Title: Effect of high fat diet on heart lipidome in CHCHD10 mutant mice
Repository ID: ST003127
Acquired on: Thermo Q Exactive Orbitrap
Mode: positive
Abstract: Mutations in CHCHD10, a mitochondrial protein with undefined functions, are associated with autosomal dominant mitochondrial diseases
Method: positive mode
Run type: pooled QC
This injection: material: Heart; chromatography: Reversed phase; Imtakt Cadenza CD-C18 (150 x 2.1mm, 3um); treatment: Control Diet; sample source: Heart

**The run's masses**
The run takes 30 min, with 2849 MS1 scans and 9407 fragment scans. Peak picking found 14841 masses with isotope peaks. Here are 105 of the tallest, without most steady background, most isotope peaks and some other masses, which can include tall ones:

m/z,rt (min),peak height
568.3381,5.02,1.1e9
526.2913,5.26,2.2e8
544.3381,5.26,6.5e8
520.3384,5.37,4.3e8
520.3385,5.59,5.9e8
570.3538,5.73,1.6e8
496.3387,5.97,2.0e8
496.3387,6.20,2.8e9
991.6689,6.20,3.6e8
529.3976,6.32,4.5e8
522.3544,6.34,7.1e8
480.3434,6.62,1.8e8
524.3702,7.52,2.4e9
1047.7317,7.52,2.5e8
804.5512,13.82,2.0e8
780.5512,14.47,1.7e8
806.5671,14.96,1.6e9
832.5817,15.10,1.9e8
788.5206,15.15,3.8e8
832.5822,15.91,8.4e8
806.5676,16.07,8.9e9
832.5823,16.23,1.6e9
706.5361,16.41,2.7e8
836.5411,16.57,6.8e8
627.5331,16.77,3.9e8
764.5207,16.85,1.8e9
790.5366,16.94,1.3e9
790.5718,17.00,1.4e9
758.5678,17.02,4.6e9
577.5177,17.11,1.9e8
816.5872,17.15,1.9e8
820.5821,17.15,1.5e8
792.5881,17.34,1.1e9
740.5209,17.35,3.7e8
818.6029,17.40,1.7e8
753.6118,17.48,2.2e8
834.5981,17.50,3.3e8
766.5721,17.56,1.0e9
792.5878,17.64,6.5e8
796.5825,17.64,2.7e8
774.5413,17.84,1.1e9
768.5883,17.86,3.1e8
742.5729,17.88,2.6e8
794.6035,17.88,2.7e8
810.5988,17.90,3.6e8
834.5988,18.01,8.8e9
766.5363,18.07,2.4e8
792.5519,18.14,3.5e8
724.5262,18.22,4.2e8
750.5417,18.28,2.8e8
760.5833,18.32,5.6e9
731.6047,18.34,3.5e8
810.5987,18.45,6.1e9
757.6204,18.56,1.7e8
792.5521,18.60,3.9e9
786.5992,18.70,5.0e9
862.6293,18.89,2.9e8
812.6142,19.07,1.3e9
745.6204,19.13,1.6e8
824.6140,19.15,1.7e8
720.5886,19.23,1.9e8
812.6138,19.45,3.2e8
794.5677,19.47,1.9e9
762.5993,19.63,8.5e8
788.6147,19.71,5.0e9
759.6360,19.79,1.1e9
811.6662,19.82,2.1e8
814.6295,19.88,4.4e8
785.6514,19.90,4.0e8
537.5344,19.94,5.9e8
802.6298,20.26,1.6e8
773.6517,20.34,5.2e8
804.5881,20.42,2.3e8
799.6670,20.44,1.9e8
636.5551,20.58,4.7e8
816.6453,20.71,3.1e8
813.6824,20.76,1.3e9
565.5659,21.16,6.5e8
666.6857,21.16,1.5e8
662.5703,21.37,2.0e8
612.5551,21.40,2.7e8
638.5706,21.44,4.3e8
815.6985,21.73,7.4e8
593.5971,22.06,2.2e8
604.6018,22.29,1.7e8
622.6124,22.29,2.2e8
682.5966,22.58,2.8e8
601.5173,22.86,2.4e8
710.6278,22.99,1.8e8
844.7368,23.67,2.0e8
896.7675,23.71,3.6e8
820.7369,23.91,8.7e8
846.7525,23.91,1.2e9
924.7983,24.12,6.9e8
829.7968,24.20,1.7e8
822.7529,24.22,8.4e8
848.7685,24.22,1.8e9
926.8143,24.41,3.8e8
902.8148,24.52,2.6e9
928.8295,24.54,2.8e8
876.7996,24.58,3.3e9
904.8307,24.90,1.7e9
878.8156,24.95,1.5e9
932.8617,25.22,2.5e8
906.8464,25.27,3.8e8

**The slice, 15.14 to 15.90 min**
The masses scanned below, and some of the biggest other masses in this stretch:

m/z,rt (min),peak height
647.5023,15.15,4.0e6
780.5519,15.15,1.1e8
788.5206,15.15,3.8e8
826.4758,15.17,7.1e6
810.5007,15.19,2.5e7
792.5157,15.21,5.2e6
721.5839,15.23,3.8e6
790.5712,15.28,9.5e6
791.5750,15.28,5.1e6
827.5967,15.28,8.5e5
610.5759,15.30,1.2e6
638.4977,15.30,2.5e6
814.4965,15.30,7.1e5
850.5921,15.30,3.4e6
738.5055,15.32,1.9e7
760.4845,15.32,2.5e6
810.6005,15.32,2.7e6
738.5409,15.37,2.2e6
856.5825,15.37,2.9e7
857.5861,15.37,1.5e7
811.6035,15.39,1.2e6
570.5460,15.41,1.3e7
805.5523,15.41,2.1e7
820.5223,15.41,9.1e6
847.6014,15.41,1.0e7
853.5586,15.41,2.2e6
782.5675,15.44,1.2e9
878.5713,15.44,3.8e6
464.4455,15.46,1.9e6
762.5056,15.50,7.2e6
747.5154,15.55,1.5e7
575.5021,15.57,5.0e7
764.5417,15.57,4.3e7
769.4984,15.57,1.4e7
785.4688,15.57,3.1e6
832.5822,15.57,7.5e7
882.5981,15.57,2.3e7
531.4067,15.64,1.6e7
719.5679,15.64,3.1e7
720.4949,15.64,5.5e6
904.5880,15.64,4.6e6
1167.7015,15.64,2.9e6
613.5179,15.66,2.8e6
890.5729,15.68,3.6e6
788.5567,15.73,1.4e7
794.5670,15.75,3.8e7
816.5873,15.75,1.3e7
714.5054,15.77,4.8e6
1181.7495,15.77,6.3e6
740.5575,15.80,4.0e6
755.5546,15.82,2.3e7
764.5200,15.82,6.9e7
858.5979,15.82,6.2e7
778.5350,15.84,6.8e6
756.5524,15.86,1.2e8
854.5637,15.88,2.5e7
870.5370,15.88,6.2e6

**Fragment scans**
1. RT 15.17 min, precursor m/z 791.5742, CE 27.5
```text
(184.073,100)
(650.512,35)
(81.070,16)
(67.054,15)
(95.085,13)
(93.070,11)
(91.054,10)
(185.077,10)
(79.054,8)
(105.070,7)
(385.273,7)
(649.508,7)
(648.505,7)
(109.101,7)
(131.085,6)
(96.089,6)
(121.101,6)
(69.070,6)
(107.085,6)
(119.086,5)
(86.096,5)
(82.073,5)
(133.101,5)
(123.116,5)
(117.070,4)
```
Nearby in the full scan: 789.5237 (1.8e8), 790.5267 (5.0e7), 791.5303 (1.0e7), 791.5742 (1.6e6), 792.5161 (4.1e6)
Best ion formula, uncertain: C46H81NO7P+. The selected precursor is its M+1 isotope peak. Estimated probability 0.55. The spectrum may be mixed.

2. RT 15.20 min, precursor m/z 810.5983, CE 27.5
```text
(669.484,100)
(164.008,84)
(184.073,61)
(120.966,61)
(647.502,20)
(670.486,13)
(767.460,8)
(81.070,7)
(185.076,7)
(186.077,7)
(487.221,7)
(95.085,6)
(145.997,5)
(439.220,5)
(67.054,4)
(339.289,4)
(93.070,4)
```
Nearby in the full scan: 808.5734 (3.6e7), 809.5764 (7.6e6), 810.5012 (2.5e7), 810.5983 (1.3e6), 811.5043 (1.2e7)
Small ions: 95.085 C7H11+, 81.070 C6H9+. Formula: undetermined. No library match. The spectrum may be mixed.

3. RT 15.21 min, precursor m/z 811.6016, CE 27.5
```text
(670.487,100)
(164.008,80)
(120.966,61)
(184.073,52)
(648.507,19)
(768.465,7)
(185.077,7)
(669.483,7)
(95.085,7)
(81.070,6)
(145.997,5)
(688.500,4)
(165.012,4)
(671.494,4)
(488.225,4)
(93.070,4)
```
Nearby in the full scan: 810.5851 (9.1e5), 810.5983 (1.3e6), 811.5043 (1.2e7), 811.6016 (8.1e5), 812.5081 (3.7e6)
Composition C46H85NO8P+; not identified further. The selected precursor is its M+1 isotope peak. The spectrum may be mixed.

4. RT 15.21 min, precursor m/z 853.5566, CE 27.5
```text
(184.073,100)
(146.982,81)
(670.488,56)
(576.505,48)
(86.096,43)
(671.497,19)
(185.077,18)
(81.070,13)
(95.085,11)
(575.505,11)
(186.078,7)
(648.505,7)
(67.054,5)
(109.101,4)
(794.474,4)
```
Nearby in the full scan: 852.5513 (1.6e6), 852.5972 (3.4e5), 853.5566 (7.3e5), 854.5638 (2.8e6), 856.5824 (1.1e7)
Small ions: 95.085 C7H11+, 86.096 C5H12N+, 81.070 C6H9+. Formula: undetermined. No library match.

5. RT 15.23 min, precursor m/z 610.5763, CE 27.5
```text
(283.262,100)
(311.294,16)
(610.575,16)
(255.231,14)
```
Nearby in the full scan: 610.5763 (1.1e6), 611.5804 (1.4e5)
Best ion formula, uncertain: C38H76NO4+. Estimated probability 0.82.
Structure candidates for C38H76NO4 [M]+, most likely first: bis(2-hexadecanoyloxyethyl)-dimethylazanium, CCCCCCCCCCCCCCCC(=O)OCC[N+](C)(C)CCOC(=O)CCCCCCCCCCCCCCC 36%; none of these 64%
Assigned peaks: 255.231 = C16H31O2+; 283.262 = C18H35O2+; 311.294 = C20H39O2+; 610.575 = C38H76NO4+ precursor

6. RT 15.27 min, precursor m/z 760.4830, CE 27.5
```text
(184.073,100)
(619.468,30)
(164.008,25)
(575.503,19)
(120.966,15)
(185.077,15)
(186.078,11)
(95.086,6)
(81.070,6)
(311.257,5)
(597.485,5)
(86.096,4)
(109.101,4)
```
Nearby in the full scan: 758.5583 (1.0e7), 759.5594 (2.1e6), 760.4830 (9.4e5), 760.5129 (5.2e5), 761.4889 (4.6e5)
Best ion formula, uncertain: C41H72NNaO8P+. Estimated probability 0.87. Likely class: Glycerophospholipids. The spectrum may be mixed.
Assigned peaks: 81.070 = C6H9+; 86.096 = C5H12N+; 95.086 = C7H11+; 109.101 = C8H13+; 164.008 = C2H8NNaO4P+; 311.257 = C19H35O3+; 575.503 = C37H67O4+; 619.468 = C39H64NaO4+

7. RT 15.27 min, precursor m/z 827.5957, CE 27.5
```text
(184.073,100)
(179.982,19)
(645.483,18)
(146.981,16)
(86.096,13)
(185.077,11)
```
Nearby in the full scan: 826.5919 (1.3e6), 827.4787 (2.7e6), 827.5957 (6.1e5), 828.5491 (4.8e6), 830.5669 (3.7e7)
Likely the lipid PC 38:4;O (C46H84NO9P, [M+H]+). The selected precursor is its M+1 isotope peak. Estimated probability 0.74. The spectrum may be mixed.

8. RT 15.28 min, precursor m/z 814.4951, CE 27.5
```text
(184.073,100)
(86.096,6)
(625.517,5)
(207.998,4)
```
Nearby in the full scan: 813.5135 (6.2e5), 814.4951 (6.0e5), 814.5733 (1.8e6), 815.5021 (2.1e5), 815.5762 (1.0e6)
Best ion formula, uncertain: C44H74NNaO9P+. Another ion of the same compound would help confirm this. Estimated probability 0.71. The spectrum may be mixed.
Assigned peaks: 86.096 = C5H12N+; 207.998 = C3H8NNaO6P+

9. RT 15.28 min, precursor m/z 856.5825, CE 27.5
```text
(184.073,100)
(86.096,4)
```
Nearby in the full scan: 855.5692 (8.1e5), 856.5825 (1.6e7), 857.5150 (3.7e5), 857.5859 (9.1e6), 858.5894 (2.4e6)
[M+H]+ of PC 42:9, C50H82NO8P. Estimated probability 0.97.
Assigned peaks: 86.096 = C5H12N+

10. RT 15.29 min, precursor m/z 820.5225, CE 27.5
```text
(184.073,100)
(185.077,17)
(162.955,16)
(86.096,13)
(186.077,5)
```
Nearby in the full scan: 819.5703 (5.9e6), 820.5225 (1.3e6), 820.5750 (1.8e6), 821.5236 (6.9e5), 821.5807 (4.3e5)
Likely the lipid PC 36:4 (C44H80NO8P, [M+K]+). Another ion of the same compound would help confirm this. Estimated probability 0.80. The spectrum may be mixed.
Assigned peaks: 86.096 = C5H12N+; 162.955 = C2H5KO4P+

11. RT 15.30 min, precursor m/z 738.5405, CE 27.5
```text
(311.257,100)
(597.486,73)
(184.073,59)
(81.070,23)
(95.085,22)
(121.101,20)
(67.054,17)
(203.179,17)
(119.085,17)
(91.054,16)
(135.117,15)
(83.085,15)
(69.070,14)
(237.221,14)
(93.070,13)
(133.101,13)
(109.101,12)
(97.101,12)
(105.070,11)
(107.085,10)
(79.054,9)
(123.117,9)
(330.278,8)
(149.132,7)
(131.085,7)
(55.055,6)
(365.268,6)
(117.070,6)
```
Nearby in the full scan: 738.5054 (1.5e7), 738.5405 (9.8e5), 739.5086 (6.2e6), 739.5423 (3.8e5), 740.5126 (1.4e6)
Formula candidates: C42H77NO7P+, score 0.77. Top candidate: [M+H]+ of C42H76NO7P. Assuming C42H77NO7P+: peaks explained: 365.268 C22H37O4+, 330.278 C22H36NO+, 311.257 C19H35O3+, 237.221 C16H29O+, 203.179 C15H23+, 149.132 C11H17+, 135.117 C10H15+, 133.101 C10H13+, 131.085 C10H11+, 123.117 C9H15+, 121.101 C9H13+, 119.085 C9H11+, 117.070 C9H9+, 109.101 C8H13+, 107.085 C8H11+, 105.070 C8H9+, 97.101 C7H13+, 95.085 C7H11+, 93.070 C7H9+, 91.054 C7H7+, 83.085 C6H11+, 81.070 C6H9+, 79.054 C6H7+, 69.070 C5H9+, 67.054 C5H7+, 55.055 C4H7+. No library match. The spectrum may be mixed.

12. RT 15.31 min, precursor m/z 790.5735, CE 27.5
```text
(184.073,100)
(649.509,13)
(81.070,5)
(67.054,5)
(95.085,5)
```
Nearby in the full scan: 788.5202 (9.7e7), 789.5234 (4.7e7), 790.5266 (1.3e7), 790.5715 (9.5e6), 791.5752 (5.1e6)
[M+H]+ of PC O-38:7, C46H80NO7P. Estimated probability 0.91.
Assigned peaks: 67.054 = C5H7+; 81.070 = C6H9+; 95.085 = C7H11+

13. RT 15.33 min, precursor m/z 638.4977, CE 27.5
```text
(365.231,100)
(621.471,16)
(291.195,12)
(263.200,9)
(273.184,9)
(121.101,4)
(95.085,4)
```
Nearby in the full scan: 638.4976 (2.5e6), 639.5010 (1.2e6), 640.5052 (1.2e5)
Ion C37H68NO7+, likely [M+NH4]+ of C37H64O7; structure open. Estimated probability 0.87.
Assigned peaks: 95.085 = C7H11+; 121.101 = C9H13+; 263.200 = C17H27O2+; 273.184 = C18H25O2+; 291.195 = C18H27O3+; 365.231 = C21H33O5+; 621.471 = C37H65O7+

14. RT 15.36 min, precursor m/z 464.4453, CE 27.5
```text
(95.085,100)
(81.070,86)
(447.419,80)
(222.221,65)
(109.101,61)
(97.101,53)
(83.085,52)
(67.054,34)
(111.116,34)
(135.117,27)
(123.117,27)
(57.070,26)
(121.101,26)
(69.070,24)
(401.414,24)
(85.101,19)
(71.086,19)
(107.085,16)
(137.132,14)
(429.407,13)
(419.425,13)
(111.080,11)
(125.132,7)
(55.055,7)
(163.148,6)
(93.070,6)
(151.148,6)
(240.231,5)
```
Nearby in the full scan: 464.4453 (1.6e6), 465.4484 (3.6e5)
Composition C30H58NO2+; not identified further. Estimated probability 0.99.
Assigned peaks: 55.055 = C4H7+; 57.070 = C4H9+; 67.054 = C5H7+; 69.070 = C5H9+; 71.086 = C5H11+; 81.070 = C6H9+; 83.085 = C6H11+; 85.101 = C6H13+; 93.070 = C7H9+; 95.085 = C7H11+; 97.101 = C7H13+; 107.085 = C8H11+; 109.101 = C8H13+; 111.080 = C7H11O+; 111.116 = C8H15+; 121.101 = C9H13+; 123.117 = C9H15+; 125.132 = C9H17+; 135.117 = C10H15+; 137.132 = C10H17+; 151.148 = C11H19+; 163.148 = C12H19+; 222.221 = C15H28N+; 401.414 = C29H53+; 419.425 = C29H55O+; 429.407 = C30H53O+; 447.419 = C30H55O2+

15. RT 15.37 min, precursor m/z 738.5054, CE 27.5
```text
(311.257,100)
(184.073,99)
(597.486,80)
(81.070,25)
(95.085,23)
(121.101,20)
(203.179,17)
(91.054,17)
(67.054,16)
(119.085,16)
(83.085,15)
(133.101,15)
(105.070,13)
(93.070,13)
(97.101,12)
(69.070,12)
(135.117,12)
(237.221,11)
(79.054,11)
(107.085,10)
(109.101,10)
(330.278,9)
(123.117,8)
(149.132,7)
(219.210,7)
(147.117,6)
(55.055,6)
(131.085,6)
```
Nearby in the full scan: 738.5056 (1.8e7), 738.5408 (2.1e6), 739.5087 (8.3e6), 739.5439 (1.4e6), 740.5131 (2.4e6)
Composition C41H73NO8P+; not identified further. Estimated probability 1.00. Likely class: Glycerophospholipids.
Assigned peaks: 55.055 = C4H7+; 67.054 = C5H7+; 69.070 = C5H9+; 79.054 = C6H7+; 81.070 = C6H9+; 83.085 = C6H11+; 91.054 = C7H7+; 93.070 = C7H9+; 95.085 = C7H11+; 97.101 = C7H13+; 105.070 = C8H9+; 107.085 = C8H11+; 109.101 = C8H13+; 119.085 = C9H11+; 121.101 = C9H13+; 123.117 = C9H15+; 131.085 = C10H11+; 133.101 = C10H13+; 135.117 = C10H15+; 147.117 = C11H15+; 149.132 = C11H17+; 203.179 = C15H23+; 219.210 = C16H27+; 237.221 = C16H29O+; 311.257 = C19H35O3+; 330.278 = C22H36NO+; 597.486 = C39H65O4+

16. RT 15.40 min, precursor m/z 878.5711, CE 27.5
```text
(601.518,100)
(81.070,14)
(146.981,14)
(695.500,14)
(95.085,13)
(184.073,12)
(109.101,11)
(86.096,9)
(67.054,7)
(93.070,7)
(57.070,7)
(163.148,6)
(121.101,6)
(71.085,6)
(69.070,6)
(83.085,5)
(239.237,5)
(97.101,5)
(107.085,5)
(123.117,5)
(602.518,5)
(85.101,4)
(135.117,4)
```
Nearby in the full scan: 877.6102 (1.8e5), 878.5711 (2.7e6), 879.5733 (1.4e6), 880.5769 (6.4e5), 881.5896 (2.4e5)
Ion C45H85NO13P+, likely [M+NH4]+ of C45H81O13P; structure open. Estimated probability 0.94.
Assigned peaks: 57.070 = C4H9+; 67.054 = C5H7+; 69.070 = C5H9+; 71.085 = C5H11+; 81.070 = C6H9+; 83.085 = C6H11+; 85.101 = C6H13+; 93.070 = C7H9+; 95.085 = C7H11+; 97.101 = C7H13+; 107.085 = C8H11+; 109.101 = C8H13+; 121.101 = C9H13+; 123.117 = C9H15+; 135.117 = C10H15+; 163.148 = C12H19+; 239.237 = C16H31O+; 601.518 = C39H69O4+; 695.500 = C40H72O7P+

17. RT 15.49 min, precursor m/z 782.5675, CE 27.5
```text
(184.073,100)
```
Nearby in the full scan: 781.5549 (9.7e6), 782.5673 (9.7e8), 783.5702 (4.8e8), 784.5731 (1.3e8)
Appears at about the same time as scan 10, and together they fit one molecule, C44H80NO8P, as [M+K]+ there and [M+H]+ here. That would make the ion C44H81NO8P+.

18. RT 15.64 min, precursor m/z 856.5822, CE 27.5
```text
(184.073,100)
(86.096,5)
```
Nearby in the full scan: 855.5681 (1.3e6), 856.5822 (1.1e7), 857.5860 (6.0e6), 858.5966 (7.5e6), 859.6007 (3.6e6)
[M+H]+ of PC 42:9, C50H82NO8P. Estimated probability 0.97.
Assigned peaks: 86.096 = C5H12N+

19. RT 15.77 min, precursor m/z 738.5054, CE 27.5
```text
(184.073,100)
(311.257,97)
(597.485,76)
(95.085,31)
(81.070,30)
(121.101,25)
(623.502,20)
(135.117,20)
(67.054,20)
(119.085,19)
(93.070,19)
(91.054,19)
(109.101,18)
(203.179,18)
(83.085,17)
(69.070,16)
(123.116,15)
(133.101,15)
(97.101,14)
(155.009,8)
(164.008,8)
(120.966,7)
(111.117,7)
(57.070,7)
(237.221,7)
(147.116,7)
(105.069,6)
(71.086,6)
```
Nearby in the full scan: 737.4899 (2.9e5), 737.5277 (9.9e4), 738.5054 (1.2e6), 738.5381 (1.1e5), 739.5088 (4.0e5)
Composition C41H73NO8P+; not identified further. Estimated probability 1.00. Likely class: Glycerophospholipids.
Assigned peaks: 57.070 = C4H9+; 67.054 = C5H7+; 69.070 = C5H9+; 71.086 = C5H11+; 81.070 = C6H9+; 83.085 = C6H11+; 91.054 = C7H7+; 93.070 = C7H9+; 95.085 = C7H11+; 97.101 = C7H13+; 105.069 = C8H9+; 109.101 = C8H13+; 111.117 = C8H15+; 119.085 = C9H11+; 121.101 = C9H13+; 123.116 = C9H15+; 133.101 = C10H13+; 135.117 = C10H15+; 147.116 = C11H15+; 155.009 = C3H8O5P+; 203.179 = C15H23+; 237.221 = C16H29O+; 311.257 = C19H35O3+; 623.502 = C37H70NO4P+•

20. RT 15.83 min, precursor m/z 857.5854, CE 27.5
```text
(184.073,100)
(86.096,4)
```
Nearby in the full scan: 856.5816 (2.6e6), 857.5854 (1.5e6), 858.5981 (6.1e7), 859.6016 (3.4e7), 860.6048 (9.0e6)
Likely the lipid PC 42:9 (C50H82NO8P, [M+H]+). The selected precursor is its M+1 isotope peak. Estimated probability 0.78.

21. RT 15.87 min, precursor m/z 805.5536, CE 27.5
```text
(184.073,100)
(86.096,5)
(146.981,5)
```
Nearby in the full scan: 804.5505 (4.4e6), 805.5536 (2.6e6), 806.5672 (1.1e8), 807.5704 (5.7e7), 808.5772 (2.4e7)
Best ion formula, uncertain: C44H80NNaO8P+. The selected precursor is its M+1 isotope peak. Estimated probability 0.86.

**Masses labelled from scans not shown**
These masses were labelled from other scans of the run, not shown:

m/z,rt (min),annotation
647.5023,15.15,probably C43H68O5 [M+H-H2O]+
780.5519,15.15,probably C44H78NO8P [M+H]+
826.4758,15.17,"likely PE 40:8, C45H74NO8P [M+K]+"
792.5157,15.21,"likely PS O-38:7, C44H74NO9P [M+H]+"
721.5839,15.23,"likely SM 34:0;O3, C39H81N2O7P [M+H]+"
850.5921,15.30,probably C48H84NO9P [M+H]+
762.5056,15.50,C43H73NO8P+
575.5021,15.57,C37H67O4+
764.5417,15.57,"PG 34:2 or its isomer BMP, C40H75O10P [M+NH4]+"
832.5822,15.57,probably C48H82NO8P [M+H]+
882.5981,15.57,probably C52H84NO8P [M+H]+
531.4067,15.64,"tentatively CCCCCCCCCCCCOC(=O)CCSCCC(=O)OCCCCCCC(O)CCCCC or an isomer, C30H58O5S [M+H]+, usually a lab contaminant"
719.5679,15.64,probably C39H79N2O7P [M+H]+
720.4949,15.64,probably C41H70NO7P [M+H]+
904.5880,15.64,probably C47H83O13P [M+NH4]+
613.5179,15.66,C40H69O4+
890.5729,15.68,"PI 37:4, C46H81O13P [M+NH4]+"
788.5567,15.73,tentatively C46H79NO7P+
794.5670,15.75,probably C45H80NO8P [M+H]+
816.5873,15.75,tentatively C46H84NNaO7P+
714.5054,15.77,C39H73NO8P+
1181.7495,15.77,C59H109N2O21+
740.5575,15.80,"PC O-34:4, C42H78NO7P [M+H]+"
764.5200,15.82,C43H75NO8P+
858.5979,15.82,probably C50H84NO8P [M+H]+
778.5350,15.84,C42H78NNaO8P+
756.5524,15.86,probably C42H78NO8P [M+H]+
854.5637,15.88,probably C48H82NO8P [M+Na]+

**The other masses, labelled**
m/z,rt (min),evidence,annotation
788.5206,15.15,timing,probably [M+H]+ of the molecule that gives 826.4758 (likely PE 40:8)
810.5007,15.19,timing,probably [M+Na]+ of the molecule that gives 826.4758 (likely PE 40:8)
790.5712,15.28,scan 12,"PC O-38:7, C46H80NO7P [M+H]+"
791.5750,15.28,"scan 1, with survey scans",probably an isotope peak of 790.5712
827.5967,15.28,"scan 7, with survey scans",probably an isotope peak of 826.5930
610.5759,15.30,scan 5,tentatively C38H76NO4+
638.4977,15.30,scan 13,probably C37H64O7 [M+NH4]+
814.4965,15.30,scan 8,tentatively C44H74NNaO9P+ (the spectrum may be mixed)
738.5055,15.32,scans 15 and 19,C41H73NO8P+
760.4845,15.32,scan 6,tentatively C41H72NNaO8P+ (the spectrum may be mixed)
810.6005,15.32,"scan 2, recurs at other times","unlabelled (perhaps background, or a peak's tail)"
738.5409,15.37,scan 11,unlabelled
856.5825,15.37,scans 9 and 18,"PC 42:9, C50H82NO8P [M+H]+"
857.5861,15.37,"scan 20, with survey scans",probably an isotope peak of 856.5825
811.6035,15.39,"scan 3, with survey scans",probably an isotope peak of 810.6005
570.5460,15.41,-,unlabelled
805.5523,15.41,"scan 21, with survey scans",probably an isotope peak of 804.5490
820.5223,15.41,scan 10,"likely PC 36:4, C44H80NO8P [M+K]+ (the spectrum may be mixed)"
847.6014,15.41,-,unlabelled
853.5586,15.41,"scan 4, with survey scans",probably an isotope peak of 852.5554
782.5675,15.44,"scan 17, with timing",probably [M+H]+ of the molecule that gives 820.5223 (likely PC 36:4)
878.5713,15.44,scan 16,probably C45H81O13P [M+NH4]+
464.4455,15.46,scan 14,C30H58NO2+
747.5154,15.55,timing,probably [M+H]+ of the molecule that gives 764.5417 (PG 34:2 or its isomer BMP)
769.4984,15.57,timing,probably [M+Na]+ of the molecule that gives 764.5417 (PG 34:2 or its isomer BMP)
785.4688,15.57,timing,probably [M+K]+ of the molecule that gives 764.5417 (PG 34:2 or its isomer BMP)
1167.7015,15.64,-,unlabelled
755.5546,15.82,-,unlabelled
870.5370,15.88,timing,probably [M+K]+ of the molecule that gives 854.5637 (C48H82NO8P)

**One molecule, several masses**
- At 15.17 min, 3 masses probably come from one molecule, likely PE 40:8 (C45H74NO8P): 826.4758 [M+K]+, 788.5206 [M+H]+ and 810.5007 [M+Na]+.
- At 15.41 min, 2 masses probably come from one molecule, likely PC 36:4 (C44H80NO8P): 820.5223 [M+K]+ and 782.5675 [M+H]+.
- At 15.57 min, 4 masses probably come from one molecule, PG 34:2 or its isomer BMP (C40H75O10P): 764.5417 [M+NH4]+, 747.5154 [M+H]+, 769.4984 [M+Na]+ and 785.4688 [M+K]+.
- At 15.88 min, 2 masses probably come from one molecule, C48H82NO8P: 854.5637 [M+Na]+ and 870.5370 [M+K]+.